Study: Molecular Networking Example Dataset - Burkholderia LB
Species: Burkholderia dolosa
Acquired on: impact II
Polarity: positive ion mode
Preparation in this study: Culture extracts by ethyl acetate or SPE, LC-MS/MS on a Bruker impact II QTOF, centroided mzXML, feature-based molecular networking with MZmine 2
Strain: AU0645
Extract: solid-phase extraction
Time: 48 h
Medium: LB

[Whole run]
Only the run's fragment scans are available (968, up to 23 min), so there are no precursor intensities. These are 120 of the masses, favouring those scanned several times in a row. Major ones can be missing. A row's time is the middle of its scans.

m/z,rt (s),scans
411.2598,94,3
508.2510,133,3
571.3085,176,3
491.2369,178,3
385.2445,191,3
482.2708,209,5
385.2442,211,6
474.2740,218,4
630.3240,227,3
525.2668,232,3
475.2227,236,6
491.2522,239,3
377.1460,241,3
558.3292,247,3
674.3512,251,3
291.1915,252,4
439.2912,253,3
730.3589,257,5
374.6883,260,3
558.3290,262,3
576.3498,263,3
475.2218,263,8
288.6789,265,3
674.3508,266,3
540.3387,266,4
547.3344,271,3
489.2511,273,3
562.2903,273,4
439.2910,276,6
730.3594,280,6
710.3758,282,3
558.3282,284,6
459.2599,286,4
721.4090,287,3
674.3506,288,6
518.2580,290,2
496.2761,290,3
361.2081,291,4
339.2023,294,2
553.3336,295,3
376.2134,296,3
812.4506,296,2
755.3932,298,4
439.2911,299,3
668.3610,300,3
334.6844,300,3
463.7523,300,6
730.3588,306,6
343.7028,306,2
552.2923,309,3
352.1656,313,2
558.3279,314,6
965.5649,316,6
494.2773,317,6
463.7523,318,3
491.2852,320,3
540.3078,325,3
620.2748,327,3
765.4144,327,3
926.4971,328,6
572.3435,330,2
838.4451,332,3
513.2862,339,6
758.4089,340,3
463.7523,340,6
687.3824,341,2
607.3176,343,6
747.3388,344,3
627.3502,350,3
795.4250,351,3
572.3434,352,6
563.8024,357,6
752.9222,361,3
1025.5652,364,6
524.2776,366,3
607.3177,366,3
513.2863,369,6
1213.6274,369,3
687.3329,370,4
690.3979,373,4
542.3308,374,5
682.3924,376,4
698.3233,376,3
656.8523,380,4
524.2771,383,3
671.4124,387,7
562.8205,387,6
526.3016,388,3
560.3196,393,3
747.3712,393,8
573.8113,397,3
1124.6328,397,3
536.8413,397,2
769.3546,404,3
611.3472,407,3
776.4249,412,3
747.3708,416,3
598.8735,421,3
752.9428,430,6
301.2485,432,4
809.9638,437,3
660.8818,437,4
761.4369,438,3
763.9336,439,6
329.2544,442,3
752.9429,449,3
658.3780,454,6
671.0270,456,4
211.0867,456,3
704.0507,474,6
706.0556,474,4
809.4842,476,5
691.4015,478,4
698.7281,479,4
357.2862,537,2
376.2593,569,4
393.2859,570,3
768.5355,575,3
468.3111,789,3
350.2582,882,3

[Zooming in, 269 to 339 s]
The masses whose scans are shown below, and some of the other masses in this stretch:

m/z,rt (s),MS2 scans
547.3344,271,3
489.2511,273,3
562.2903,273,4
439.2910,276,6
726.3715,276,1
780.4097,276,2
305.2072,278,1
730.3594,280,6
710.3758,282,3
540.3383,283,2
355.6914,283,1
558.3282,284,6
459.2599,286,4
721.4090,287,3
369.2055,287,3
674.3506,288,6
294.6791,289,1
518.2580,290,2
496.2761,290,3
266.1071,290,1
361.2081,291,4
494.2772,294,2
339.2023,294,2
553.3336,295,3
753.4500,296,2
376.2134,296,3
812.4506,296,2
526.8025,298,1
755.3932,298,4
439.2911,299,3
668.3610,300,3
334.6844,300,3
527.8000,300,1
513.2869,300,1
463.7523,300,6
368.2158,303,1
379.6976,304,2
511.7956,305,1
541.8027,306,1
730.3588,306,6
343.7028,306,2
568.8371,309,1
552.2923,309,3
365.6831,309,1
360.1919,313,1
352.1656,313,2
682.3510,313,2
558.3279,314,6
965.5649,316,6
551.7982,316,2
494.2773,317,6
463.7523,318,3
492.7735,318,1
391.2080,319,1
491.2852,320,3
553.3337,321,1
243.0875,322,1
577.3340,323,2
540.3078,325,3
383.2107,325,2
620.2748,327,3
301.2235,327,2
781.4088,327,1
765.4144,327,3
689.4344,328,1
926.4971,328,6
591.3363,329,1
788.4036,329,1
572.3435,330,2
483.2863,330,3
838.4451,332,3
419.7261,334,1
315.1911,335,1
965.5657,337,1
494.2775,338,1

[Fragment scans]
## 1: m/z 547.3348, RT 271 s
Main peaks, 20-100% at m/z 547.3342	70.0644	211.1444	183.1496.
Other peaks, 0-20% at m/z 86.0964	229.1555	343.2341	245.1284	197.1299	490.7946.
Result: Fragments with one fitting formula: 86.0964 C5H12N+, 70.0644 C4H8N+.

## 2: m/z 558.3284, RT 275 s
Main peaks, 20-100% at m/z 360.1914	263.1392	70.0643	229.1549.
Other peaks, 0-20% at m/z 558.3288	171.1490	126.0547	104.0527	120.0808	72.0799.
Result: [M+H]+ of C29H43N5O6; a weak lead is CC(C)C(N)C(=O)NC(C(=O)N1CCCC1C(=O)N1CCCC1C(=O)NC(Cc1ccccc1)C(=O)O)C(C)C or something close to it.
Fragment ions: 558.3288 = C29H44N5O6+ (precursor) | 360.1914 = C19H26N3O4+ (loss of C10H18N2O2) | 263.1392 = C14H19N2O3+ | 229.1549 = C11H21N2O3+ | 171.1490 = C9H19N2O+ | 126.0547 = C6H8NO2+ | 70.0643 = C4H8N+

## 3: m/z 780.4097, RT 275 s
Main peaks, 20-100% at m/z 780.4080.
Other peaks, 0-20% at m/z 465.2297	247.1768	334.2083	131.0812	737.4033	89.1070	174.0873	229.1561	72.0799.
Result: C31H58N9O14+; most likely C31H57N9O14 as [M+H]+. No structure assigned.
Fragment ions: 780.4080 = C31H58N9O14+ (precursor) | 737.4033 = C30H57N8O13+ (loss of HNCO) | 247.1768 = C10H23N4O3+ | 174.0873 = C6H12N3O3+ | 131.0812 = C5H11N2O2+ | 89.1070 = C4H13N2+ | 72.0799 = C4H10N+

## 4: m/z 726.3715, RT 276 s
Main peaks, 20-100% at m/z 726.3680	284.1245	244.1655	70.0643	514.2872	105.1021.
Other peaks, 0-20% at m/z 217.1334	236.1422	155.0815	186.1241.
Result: Fragments with one fitting formula: 105.1021 C4H13N2O+, 70.0643 C4H8N+.

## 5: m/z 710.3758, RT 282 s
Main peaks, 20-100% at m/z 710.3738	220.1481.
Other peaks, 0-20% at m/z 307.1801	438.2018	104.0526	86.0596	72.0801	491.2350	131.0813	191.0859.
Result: C29H56N7O11S+; most likely C29H55N7O11S as [M+H]+. No structure assigned.
Fragment ions: 710.3738 = C29H56N7O11S+ (precursor) | 438.2018 = C16H32N5O7S+ | 220.1481 = C9H22N3OS+ | 131.0813 = C5H11N2O2+ | 104.0526 = C4H10NS+ | 86.0596 = C4H8NO+ | 72.0801 = C4H10N+

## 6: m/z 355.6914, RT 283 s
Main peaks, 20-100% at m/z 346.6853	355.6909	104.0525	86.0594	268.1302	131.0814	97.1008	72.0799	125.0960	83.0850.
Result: Fragments with one fitting formula: 97.1008 C7H13+, 86.0594 C4H8NO+, 83.0850 C6H11+, 72.0799 C4H10N+.

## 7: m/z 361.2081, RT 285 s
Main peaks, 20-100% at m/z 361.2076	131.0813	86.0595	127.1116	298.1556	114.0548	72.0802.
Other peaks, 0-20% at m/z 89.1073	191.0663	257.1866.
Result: Tentative composition C15H29N4O6+. This spectrum alone may not be enough to confirm it.
Fragment ions: 361.2076 = C15H29N4O6+ (precursor) | 257.1866 = C13H25N2O3+ (loss of C2H4N2O3) | 191.0663 = C6H11N2O5+ (loss of C9H18N2O) | 131.0813 = C5H11N2O2+ | 127.1116 = C8H15O+ | 114.0548 = C5H8NO2+ | 89.1073 = C4H13N2+ | 86.0595 = C4H8NO+ | 72.0802 = C4H10N+
Candidates for C15H28N4O6 [M+H]+, with the chance of each: Ile-Gln-Thr, CCC(C)C(N)C(=O)NC(CCC(N)=O)C(=O)NC(C(=O)O)C(C)O: 0.13 | Leu-Gln-Thr, CC(C)CC(N)C(=O)NC(CCC(N)=O)C(=O)NC(C(=O)O)C(C)O: 0.04 | something else: 0.83

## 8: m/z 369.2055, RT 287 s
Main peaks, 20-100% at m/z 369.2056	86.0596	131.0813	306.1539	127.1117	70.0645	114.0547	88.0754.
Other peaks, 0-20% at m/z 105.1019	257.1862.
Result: Fragments with one fitting formula: 105.1019 C4H13N2O+, 88.0754 C4H10NO+, 86.0596 C4H8NO+, 70.0645 C4H8N+.

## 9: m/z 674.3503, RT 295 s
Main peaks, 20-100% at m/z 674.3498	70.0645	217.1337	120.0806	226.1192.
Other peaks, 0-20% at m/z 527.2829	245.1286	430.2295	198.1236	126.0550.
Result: [M+H]+ of C32H47N7O9; probably CC(C)C(NC(=O)C(CO)NC(=O)C(CCC(N)=O)NC(=O)C1CCCN1C(=O)C1CCCN1C(=O)C(N)Cc1ccccc1)C(=O)O or a near isomer. Class: Polypeptides.
Fragment ions: 674.3498 = C32H48N7O9+ (precursor) | 245.1286 = C14H17N2O2+ | 226.1192 = C10H16N3O3+ | 217.1337 = C13H17N2O+ | 198.1236 = C9H16N3O2+ | 126.0550 = C6H8NO2+ | 120.0806 = C8H10N+ | 70.0645 = C4H8N+

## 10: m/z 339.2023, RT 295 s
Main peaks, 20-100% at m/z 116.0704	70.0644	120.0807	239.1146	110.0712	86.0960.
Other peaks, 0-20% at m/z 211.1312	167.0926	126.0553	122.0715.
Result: Formula candidates: C16H27N4O4+ 0.38. Fragments with one fitting formula: 116.0704 C5H10NO2+, 86.0960 C5H12N+, 70.0644 C4H8N+.

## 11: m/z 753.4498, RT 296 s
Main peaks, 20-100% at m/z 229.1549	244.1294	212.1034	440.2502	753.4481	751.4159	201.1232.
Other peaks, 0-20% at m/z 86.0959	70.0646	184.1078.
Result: C35H61N8O10+; most likely C35H60N8O10 as [M+H]+. No structure assigned.
Fragment ions: 753.4481 = C35H61N8O10+ (precursor) | 229.1549 = C11H21N2O3+ | 212.1034 = C9H14N3O3+ | 201.1232 = C9H17N2O3+ | 184.1078 = C8H14N3O2+ | 86.0959 = C5H12N+ | 70.0646 = C4H8N+

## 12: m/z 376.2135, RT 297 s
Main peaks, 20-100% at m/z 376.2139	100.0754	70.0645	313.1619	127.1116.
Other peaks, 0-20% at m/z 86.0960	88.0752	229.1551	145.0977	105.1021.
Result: Fragments with one fitting formula: 105.1021 C4H13N2O+, 88.0752 C4H10NO+, 86.0960 C5H12N+, 70.0645 C4H8N+.

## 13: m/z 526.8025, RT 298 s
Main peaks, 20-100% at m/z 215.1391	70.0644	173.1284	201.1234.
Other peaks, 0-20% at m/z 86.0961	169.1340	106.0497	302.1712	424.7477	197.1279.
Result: Fragments with one fitting formula: 106.0497 C3H8NO3+, 86.0961 C5H12N+, 70.0644 C4H8N+.

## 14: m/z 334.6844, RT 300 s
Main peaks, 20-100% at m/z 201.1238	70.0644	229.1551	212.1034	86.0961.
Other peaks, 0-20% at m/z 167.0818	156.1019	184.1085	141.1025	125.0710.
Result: Fragments with one fitting formula: 86.0961 C5H12N+, 70.0644 C4H8N+.

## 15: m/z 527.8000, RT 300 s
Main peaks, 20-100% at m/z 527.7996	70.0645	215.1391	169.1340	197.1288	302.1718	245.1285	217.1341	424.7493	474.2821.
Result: Fragments with one fitting formula: 70.0645 C4H8N+.

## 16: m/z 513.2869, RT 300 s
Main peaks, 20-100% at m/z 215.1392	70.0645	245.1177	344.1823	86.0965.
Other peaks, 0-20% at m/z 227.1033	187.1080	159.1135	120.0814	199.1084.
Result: Fragments with one fitting formula: 120.0814 C8H10N+, 86.0965 C5H12N+, 70.0645 C4H8N+.

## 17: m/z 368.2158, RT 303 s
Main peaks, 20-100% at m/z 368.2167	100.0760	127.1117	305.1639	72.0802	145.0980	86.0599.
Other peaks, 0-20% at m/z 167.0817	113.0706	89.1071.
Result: Formula candidates: C18H30N3O5+ 0.18. Fragments with one fitting formula: 89.1071 C4H13N2+, 86.0599 C4H8NO+, 72.0802 C4H10N+.

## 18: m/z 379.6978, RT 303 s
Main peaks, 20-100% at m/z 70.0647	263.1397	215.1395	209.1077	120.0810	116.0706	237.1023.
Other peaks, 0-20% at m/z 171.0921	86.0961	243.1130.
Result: Fragments with one fitting formula: 120.0810 C8H10N+, 116.0706 C5H10NO2+, 86.0961 C5H12N+, 70.0647 C4H8N+.

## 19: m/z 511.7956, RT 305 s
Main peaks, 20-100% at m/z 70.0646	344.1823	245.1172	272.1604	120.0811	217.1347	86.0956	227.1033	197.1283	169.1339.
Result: Fragments with one fitting formula: 120.0811 C8H10N+, 86.0956 C5H12N+, 70.0646 C4H8N+.

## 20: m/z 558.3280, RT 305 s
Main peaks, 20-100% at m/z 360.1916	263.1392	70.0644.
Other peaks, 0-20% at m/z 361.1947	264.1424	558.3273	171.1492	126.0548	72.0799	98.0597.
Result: [M+H]+ of C29H43N5O6; probably CC(C)C(N)C(=O)NC(C(=O)N1CCCC1C(=O)N1CCCC1C(=O)NC(Cc1ccccc1)C(=O)O)C(C)C or a near isomer.
Fragment ions: 558.3273 = C29H44N5O6+ (precursor) | 360.1916 = C19H26N3O4+ (loss of C10H18N2O2) | 263.1392 = C14H19N2O3+ | 171.1492 = C9H19N2O+ | 126.0548 = C6H8NO2+ | 72.0799 = C4H10N+ | 70.0644 = C4H8N+

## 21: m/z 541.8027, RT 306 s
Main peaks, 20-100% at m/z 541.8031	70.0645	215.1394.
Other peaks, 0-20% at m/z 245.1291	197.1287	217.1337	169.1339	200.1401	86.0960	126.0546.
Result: Fragments with one fitting formula: 86.0960 C5H12N+, 70.0645 C4H8N+.

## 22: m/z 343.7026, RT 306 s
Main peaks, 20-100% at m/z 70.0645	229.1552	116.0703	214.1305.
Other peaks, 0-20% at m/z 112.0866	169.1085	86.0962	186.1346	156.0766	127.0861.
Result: Fragments with one fitting formula: 116.0703 C5H10NO2+, 86.0962 C5H12N+, 70.0645 C4H8N+.

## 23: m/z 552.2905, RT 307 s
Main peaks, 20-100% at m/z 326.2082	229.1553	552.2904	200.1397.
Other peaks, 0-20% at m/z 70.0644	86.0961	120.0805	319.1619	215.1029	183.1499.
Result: Fragments with one fitting formula: 86.0961 C5H12N+, 70.0644 C4H8N+.

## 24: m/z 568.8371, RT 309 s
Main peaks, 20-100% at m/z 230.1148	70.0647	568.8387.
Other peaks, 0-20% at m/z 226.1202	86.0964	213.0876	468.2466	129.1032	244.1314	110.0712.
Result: Fragments with one fitting formula: 86.0964 C5H12N+, 70.0647 C4H8N+.

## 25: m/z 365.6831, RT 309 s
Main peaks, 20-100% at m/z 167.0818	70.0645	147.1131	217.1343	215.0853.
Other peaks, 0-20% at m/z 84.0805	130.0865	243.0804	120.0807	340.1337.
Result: Fragments with one fitting formula: 84.0805 C5H10N+, 70.0645 C4H8N+.

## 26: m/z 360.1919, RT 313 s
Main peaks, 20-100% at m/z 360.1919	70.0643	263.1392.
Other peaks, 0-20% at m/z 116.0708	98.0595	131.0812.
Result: [M+H]+ of C19H25N3O4; a weak lead is Pro-Pro-Phe, O=C(O)C(Cc1ccccc1)NC(=O)C1CCCN1C(=O)C1CCCN1 or something close to it.
Fragment ions: 360.1919 = C19H26N3O4+ (precursor) | 263.1392 = C14H19N2O3+ (loss of C5H7NO) | 131.0812 = C5H11N2O2+ | 116.0708 = C5H10NO2+ | 98.0595 = C5H8NO+ | 70.0643 = C4H8N+

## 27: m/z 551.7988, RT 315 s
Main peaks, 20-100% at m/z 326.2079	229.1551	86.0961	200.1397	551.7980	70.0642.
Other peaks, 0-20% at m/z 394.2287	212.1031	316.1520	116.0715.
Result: Fragments with one fitting formula: 116.0715 C5H10NO2+, 86.0961 C5H12N+, 70.0642 C4H8N+.

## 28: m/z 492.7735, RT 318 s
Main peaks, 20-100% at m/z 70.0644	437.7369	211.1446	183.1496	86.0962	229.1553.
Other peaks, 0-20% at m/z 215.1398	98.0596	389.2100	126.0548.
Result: Fragments with one fitting formula: 86.0962 C5H12N+, 70.0644 C4H8N+.

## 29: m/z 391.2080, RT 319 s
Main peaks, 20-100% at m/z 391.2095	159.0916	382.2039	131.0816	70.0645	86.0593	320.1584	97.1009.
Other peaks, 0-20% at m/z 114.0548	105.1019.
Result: Fragments with one fitting formula: 105.1019 C4H13N2O+, 97.1009 C7H13+, 86.0593 C4H8NO+, 70.0645 C4H8N+.

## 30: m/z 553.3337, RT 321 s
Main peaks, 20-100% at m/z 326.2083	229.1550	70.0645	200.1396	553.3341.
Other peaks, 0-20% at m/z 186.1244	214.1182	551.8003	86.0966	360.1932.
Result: [M+H]+ of C26H44N6O7; a weak lead is CCC(C)C(NC(=O)C(N)CC(N)=O)C(=O)N1CCCC1C(=O)N1CCCC1C(=O)NC(CC(C)C)C(=O)O or something close to it.
Fragment ions: 553.3341 = C26H45N6O7+ (precursor) | 229.1550 = C11H21N2O3+ | 214.1182 = C9H16N3O3+ | 200.1396 = C9H18N3O2+ | 186.1244 = C8H16N3O2+ | 86.0966 = C5H12N+ | 70.0645 = C4H8N+

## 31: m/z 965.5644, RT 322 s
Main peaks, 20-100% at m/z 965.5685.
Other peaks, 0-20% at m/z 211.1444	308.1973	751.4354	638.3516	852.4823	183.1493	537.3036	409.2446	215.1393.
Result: [M+H]+ of C45H76N10O13; a weak lead is CCC(C)C(N)C(=O)N1CCCC1C(=O)N1CCCC1C(=O)NC(CC(C)C)C(=O)NC(C(=O)NC(CCC(N)=O)C(=O)NC(C(=O)N1CCCC1C(=O)NC(C(=O)O)C(C)C)C(C)O)C(C)O or something close to it. Class: Polypeptides.
Fragment ions: 965.5685 = C45H77N10O13+ (precursor) | 215.1393 = C10H19N2O3+ | 211.1444 = C11H19N2O2+ | 183.1493 = C10H19N2O+

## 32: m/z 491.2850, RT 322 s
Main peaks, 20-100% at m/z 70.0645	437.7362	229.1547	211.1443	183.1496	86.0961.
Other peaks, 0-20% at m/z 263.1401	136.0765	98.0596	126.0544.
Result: Tentative composition C25H39N4O6+.
Fragment ions: 229.1547 = C11H21N2O3+ | 211.1443 = C11H19N2O2+ | 183.1496 = C10H19N2O+ | 136.0765 = C8H10NO+ | 126.0544 = C6H8NO2+ | 98.0596 = C5H8NO+ | 86.0961 = C5H12N+ | 70.0645 = C4H8N+

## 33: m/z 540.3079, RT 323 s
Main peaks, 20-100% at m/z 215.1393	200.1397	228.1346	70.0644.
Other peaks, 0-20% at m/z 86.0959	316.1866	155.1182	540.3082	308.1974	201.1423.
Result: Fragments with one fitting formula: 86.0959 C5H12N+, 70.0644 C4H8N+.

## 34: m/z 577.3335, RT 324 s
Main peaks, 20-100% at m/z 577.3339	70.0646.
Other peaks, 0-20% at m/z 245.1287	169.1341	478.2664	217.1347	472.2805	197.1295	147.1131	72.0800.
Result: Fragments with one fitting formula: 72.0800 C4H10N+, 70.0646 C4H8N+.

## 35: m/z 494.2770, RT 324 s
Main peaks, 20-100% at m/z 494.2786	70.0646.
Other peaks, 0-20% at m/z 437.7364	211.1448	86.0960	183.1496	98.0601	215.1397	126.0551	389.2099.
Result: Fragments with one fitting formula: 86.0960 C5H12N+, 70.0646 C4H8N+.

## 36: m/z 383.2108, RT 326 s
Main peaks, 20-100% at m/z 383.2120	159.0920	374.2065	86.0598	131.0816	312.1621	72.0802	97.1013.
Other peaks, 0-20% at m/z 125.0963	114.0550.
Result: Fragments with one fitting formula: 114.0550 C5H8NO2+, 97.1013 C7H13+, 86.0598 C4H8NO+, 72.0802 C4H10N+.

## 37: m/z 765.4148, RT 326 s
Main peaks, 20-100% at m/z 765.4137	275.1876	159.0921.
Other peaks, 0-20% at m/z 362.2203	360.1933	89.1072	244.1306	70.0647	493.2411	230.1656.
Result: Fragments with one fitting formula: 89.1072 C4H13N2+, 70.0647 C4H8N+.

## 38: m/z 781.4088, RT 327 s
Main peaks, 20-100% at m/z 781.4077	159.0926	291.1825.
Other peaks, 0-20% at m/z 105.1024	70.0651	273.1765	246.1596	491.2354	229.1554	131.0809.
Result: Fragments with one fitting formula: 105.1024 C4H13N2O+, 70.0651 C4H8N+.

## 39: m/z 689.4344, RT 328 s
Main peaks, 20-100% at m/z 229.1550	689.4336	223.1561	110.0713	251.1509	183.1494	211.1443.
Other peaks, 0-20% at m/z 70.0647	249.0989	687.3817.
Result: [M+H]+ of C34H56N8O7; a weak lead is CC(C)CC(NC(=O)C1CCCN1C(=O)C(CC(C)C)NC(=O)C1CCCN1C(=O)C(CC(C)C)NC(=O)C(N)Cc1cnc[nH]1)C(=O)O or something close to it.
Fragment ions: 689.4336 = C34H57N8O7+ (precursor) | 229.1550 = C11H21N2O3+ | 223.1561 = C11H19N4O+ | 211.1443 = C11H19N2O2+ | 183.1494 = C10H19N2O+ | 110.0713 = C5H8N3+ | 70.0647 = C4H8N+
Candidates for C34H56N8O7 [M+H]+, with the chance of each: CC(C)CC(NC(=O)C1CCCN1C(=O)C(CC(C)C)NC(=O)C1CCCN1C(=O)C(CC(C)C)NC(=O)C(N)Cc1cnc[nH]1)C(=O)O: 0.31 | CC(C)CC(N)C(=O)NC(Cc1cnc[nH]1)C(=O)NC(CC(C)C)C(=O)N1CCCC1C(=O)NC(CC(C)C)C(=O)N1CCCC1C(=O)O: 0.04 | something else: 0.65

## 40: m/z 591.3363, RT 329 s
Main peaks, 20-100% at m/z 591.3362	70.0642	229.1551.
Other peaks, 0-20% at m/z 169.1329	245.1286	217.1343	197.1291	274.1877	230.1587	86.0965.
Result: Fragments with one fitting formula: 86.0965 C5H12N+, 70.0642 C4H8N+.

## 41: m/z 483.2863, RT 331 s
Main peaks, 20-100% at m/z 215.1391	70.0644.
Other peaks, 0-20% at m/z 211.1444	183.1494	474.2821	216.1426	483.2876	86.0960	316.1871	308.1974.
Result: Fragments with one fitting formula: 86.0960 C5H12N+, 70.0644 C4H8N+.

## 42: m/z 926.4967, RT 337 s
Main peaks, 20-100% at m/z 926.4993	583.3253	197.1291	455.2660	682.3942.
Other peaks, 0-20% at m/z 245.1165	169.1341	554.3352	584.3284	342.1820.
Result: Tentative composition C45H68N9O12+.
Fragment ions: 926.4993 = C45H68N9O12+ (precursor) | 197.1291 = C10H17N2O2+ | 169.1341 = C9H17N2O+
Candidates for C45H67N9O12 [M+H]+, with the chance of each: CCC(C)C(NC(=O)C(Cc1ccccc1)NC(=O)C1CCCN1C(=O)C1CCCN1C(=O)C(N)C(C)C)C(=O)NC(CCC(N)=O)C(=O)N1CCCC1C(=O)NC(CCC(=O)O)C(=O)O: 0.11 | CC(C)CC(NC(=O)C(Cc1ccccc1)NC(=O)C1CCCN1C(=O)C1CCCN1C(=O)C(N)C(C)C)C(=O)NC(CCC(N)=O)C(=O)N1CCCC1C(=O)NC(CCC(=O)O)C(=O)O (in silico): 0.03 | something else: 0.86

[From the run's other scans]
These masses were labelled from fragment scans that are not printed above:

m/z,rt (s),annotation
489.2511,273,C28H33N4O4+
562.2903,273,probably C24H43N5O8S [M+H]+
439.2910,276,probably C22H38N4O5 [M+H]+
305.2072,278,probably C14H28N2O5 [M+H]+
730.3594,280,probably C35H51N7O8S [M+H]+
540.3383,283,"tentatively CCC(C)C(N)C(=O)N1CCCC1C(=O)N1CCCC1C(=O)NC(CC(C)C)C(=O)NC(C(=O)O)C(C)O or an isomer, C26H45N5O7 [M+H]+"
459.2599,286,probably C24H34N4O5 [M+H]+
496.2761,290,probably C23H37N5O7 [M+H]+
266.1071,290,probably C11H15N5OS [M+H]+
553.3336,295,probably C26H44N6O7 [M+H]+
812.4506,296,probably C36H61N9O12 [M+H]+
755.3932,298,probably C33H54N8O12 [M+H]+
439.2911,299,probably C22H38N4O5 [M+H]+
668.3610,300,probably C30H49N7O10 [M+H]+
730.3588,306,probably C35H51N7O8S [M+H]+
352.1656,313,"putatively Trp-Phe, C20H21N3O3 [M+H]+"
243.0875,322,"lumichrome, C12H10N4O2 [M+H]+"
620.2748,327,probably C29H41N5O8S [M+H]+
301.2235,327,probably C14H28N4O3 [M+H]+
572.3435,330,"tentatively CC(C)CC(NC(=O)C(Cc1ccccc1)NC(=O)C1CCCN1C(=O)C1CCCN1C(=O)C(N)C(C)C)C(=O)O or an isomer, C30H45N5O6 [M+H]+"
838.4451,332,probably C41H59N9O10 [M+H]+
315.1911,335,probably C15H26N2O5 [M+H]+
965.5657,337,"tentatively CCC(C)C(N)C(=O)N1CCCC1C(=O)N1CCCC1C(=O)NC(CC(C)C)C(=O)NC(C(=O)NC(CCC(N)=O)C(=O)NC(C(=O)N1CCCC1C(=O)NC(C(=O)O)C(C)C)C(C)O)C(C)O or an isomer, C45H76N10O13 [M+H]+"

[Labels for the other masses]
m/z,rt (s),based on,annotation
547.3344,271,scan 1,not assigned
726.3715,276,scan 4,not assigned
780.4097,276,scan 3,probably C31H57N9O14 [M+H]+
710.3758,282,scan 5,probably C29H55N7O11S [M+H]+
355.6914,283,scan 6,not assigned
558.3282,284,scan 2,"tentatively CC(C)C(N)C(=O)NC(C(=O)N1CCCC1C(=O)N1CCCC1C(=O)NC(Cc1ccccc1)C(=O)O)C(C)C or an isomer, C29H43N5O6 [M+H]+"
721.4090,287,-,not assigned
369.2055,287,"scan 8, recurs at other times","not assigned (perhaps background, or a peak's tail)"
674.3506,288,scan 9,"likely CC(C)C(NC(=O)C(CO)NC(=O)C(CCC(N)=O)NC(=O)C1CCCN1C(=O)C1CCCN1C(=O)C(N)Cc1ccccc1)C(=O)O or an isomer, C32H47N7O9 [M+H]+"
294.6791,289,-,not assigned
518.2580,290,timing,probably [M+Na]+ of the molecule that gives 496.2761 (C23H37N5O7)
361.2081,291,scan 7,tentatively C15H29N4O6+
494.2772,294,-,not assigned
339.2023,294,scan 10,not assigned
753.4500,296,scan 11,probably C35H60N8O10 [M+H]+
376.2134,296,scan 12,not assigned
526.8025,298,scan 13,not assigned
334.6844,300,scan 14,not assigned
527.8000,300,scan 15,not assigned
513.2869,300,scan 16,not assigned
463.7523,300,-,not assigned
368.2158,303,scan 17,not assigned
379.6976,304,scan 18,not assigned
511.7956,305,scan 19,not assigned
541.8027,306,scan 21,not assigned
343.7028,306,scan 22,not assigned
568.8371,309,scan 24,not assigned
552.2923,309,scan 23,not assigned
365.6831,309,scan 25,not assigned
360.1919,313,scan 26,"tentatively Pro-Pro-Phe or an isomer, C19H25N3O4 [M+H]+"
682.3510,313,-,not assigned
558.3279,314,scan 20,"likely CC(C)C(N)C(=O)NC(C(=O)N1CCCC1C(=O)N1CCCC1C(=O)NC(Cc1ccccc1)C(=O)O)C(C)C or an isomer, C29H43N5O6 [M+H]+"
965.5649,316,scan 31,"tentatively CCC(C)C(N)C(=O)N1CCCC1C(=O)N1CCCC1C(=O)NC(CC(C)C)C(=O)NC(C(=O)NC(CCC(N)=O)C(=O)NC(C(=O)N1CCCC1C(=O)NC(C(=O)O)C(C)C)C(C)O)C(C)O or an isomer, C45H76N10O13 [M+H]+"
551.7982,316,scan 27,not assigned
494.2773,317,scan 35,not assigned
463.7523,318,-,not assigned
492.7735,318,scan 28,not assigned
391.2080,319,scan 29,not assigned
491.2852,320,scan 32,tentatively C25H39N4O6+
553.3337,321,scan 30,"tentatively CCC(C)C(NC(=O)C(N)CC(N)=O)C(=O)N1CCCC1C(=O)N1CCCC1C(=O)NC(CC(C)C)C(=O)O or an isomer, C26H44N6O7 [M+H]+"
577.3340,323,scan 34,not assigned
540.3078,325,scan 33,not assigned
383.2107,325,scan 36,not assigned
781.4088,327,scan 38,not assigned
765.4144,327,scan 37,not assigned
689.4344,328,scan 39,"tentatively CC(C)CC(NC(=O)C1CCCN1C(=O)C(CC(C)C)NC(=O)C1CCCN1C(=O)C(CC(C)C)NC(=O)C(N)Cc1cnc[nH]1)C(=O)O or an isomer, C34H56N8O7 [M+H]+"
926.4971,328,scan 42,tentatively C45H68N9O12+
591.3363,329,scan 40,not assigned
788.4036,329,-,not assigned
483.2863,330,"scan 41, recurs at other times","not assigned (perhaps background, or a peak's tail)"
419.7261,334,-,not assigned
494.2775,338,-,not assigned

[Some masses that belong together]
- At 290 s, 2 masses probably come from one molecule, C23H37N5O7: 496.2761 [M+H]+ and 518.2580 [M+Na]+.